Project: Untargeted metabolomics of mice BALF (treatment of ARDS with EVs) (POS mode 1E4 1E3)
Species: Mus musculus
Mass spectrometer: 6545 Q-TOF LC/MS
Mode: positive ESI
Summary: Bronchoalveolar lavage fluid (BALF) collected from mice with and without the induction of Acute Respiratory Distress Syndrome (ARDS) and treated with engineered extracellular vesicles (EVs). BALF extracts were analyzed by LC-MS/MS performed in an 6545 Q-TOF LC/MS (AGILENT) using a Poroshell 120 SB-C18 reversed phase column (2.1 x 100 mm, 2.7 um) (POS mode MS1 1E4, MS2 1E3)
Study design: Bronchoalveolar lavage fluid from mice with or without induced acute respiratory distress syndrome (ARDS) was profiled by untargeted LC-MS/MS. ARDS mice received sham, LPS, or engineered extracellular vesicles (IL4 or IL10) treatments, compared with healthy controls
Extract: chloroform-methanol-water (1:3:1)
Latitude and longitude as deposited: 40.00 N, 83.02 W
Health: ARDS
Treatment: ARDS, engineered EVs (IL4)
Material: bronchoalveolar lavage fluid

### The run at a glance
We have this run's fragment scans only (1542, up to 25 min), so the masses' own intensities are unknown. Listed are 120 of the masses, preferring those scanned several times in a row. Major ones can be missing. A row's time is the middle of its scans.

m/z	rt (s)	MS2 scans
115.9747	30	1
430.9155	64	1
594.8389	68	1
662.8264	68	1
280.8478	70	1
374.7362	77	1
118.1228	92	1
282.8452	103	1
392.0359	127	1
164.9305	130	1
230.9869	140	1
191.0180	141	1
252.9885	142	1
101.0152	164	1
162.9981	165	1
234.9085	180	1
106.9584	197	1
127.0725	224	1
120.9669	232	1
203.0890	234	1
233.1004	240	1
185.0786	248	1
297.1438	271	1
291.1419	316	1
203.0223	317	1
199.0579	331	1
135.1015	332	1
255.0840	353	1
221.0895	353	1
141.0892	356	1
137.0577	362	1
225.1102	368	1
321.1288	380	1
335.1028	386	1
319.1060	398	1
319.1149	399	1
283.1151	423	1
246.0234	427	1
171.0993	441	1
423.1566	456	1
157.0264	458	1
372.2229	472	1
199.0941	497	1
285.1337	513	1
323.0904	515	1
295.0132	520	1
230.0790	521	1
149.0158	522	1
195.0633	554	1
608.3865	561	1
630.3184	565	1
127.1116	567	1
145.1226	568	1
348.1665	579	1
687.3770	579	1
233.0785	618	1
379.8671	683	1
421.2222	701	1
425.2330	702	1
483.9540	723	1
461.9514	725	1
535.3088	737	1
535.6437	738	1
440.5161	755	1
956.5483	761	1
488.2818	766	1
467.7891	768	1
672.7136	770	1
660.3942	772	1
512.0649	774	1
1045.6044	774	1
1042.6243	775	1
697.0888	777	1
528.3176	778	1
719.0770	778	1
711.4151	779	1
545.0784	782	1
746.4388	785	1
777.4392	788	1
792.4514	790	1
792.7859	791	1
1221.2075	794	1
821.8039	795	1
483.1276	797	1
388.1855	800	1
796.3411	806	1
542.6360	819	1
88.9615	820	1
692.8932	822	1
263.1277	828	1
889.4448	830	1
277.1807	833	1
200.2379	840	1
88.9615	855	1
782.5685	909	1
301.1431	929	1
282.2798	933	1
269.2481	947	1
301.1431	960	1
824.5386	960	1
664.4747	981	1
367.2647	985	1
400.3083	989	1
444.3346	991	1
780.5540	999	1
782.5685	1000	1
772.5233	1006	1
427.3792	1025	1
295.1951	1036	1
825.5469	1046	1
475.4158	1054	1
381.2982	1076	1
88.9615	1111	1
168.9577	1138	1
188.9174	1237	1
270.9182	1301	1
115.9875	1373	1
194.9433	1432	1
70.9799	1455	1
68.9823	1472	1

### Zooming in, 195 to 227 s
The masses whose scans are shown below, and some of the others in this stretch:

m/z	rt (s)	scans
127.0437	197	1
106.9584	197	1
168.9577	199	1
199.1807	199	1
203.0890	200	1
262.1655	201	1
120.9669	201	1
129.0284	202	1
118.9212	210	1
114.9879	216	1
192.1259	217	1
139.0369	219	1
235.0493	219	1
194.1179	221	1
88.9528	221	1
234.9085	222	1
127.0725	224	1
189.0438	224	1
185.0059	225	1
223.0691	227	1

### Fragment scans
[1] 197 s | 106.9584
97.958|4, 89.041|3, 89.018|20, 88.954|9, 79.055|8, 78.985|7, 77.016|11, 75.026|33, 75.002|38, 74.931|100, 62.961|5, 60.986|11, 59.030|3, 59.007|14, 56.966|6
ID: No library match. No formula scored well. Precursor loses CH4O to 74.931.

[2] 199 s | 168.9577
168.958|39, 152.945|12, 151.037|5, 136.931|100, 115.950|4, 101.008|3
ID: Likely inorganic or metal-containing ion. Confidence 0.80.

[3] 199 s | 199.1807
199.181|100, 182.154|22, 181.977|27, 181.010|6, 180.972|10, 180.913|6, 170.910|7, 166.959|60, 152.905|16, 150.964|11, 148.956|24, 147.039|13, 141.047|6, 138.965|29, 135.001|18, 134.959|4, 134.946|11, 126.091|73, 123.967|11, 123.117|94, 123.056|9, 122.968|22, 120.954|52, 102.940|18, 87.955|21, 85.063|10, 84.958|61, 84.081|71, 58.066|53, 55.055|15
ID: [M+H]+ of C11H22N2O; best candidate, uncertain: N-(2,2,6,6-tetramethylpiperidin-4-yl)acetamide, CC(=O)NC1CC(C)(C)NC(C)(C)C1.

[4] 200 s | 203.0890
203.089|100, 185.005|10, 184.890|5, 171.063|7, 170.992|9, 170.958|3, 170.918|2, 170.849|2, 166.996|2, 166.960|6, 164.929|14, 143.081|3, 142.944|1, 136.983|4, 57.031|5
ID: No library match. No formula scored well. Precursor loses CH4O to 171.063, C6H10O4 to 57.031.

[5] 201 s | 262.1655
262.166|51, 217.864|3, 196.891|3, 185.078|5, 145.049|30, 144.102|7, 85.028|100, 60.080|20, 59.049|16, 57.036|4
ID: CAR 5:0;O, C12H23NO5, [M+H]+; acylcarnitine by its class-specific fragments. The places of the oxygens and of any double bond are not determined.
Peaks:
  59.049 = C3H7O+
  60.080 = C3H10N+
  85.028 = C4H5O2+
  144.102 = C7H14NO2+
  145.049 = C6H9O4+
  262.166 = C12H24NO5+ precursor

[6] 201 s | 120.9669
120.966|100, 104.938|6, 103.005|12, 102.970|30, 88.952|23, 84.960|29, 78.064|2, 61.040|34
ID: Likely inorganic or metal-containing ion. Confidence 0.80.

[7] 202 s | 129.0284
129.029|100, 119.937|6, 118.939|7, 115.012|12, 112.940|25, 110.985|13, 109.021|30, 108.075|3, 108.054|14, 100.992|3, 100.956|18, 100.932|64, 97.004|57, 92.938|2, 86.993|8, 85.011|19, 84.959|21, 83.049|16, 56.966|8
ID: Likely inorganic or metal-containing ion. A better scan would help confirm this. Confidence 0.78.

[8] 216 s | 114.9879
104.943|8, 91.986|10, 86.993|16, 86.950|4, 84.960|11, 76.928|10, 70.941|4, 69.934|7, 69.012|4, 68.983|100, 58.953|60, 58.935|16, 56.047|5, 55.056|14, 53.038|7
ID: Likely inorganic or metal-containing ion. Confidence 0.80.

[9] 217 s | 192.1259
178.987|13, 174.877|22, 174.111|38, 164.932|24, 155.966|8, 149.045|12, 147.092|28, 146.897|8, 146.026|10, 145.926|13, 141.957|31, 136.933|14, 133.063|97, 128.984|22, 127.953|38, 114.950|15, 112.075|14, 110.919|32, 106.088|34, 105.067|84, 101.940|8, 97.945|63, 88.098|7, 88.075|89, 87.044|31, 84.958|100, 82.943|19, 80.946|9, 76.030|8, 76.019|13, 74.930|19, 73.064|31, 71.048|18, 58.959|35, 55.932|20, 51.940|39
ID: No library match. No formula scored well.

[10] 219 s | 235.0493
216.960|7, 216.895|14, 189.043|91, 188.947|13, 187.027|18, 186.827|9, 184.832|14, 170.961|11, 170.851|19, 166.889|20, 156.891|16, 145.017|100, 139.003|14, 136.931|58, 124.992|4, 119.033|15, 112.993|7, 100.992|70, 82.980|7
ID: Probably not a sample metabolite as such: calcium adduct ion, CaC7H15O6+. Confidence 0.58.

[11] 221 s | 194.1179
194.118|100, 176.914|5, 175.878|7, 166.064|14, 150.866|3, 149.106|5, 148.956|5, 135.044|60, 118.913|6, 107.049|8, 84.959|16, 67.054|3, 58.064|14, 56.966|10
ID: Likely formula C11H15NO2 ([M+H]+, ion C11H16NO2+). A better scan would help confirm this. Confidence 0.88.
Possible structures for C11H15NO2 [M+H]+ (probability):
  0.08 Butyl 4-aminobenzoate, CCCCOC(=O)c1ccc(N)cc1
  0.03 CNC(C)Cc1cccc(C(=O)O)c1 (in silico)
  0.89 not listed
Peaks:
  58.064 = C3H8N+
  67.054 = C5H7+
  107.049 = C7H7O+ (loss of C4H9NO)
  135.044 = C8H7O2+ (loss of C3H9N)
  194.118 = C11H16NO2+ precursor

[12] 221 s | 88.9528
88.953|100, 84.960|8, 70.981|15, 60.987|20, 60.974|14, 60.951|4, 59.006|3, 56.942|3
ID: Likely inorganic or metal-containing ion. Confidence 0.80.

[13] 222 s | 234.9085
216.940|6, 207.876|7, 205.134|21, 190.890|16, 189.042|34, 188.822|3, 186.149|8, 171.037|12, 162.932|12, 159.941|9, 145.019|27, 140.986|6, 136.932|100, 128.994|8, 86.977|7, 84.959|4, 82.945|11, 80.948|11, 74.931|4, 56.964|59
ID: Likely inorganic or metal-containing ion. Confidence 0.65.

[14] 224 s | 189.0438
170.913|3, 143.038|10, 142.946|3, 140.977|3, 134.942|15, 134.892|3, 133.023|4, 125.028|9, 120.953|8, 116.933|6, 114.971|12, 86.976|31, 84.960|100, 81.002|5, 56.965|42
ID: Probably not a sample metabolite as such: calcium adduct ion, CaC6H13O4+. Confidence 0.72.

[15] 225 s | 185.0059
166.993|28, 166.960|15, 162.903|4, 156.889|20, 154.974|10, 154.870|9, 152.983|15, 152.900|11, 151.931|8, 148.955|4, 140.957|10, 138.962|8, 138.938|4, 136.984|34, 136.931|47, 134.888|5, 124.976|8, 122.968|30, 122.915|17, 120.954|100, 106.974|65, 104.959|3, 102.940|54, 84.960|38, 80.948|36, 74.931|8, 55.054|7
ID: Likely inorganic or metal-containing ion. Confidence 0.65.

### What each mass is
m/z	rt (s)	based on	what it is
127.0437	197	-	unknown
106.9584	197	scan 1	unknown
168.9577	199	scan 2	probably an inorganic or metal-containing ion
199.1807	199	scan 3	tentatively N-(2,2,6,6-tetramethylpiperidin-4-yl)acetamide, C11H22N2O [M+H]+, usually a lab contaminant
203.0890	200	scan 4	unknown
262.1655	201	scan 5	CAR 5:0;O, C12H23NO5 [M+H]+
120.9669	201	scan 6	probably an inorganic or metal-containing ion
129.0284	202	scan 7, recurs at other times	probably an inorganic or metal-containing ion (perhaps background, or a peak's tail)
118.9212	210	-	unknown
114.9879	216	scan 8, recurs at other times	probably an inorganic or metal-containing ion (perhaps background, or a peak's tail)
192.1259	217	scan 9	unknown
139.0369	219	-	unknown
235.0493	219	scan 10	probably a calcium adduct ion
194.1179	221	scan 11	probably C11H15NO2 [M+H]+
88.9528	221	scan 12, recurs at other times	probably an inorganic or metal-containing ion (perhaps background, or a peak's tail)
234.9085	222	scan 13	probably an inorganic or metal-containing ion
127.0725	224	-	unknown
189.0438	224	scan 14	probably a calcium adduct ion
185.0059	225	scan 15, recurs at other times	probably an inorganic or metal-containing ion (perhaps background, or a peak's tail)
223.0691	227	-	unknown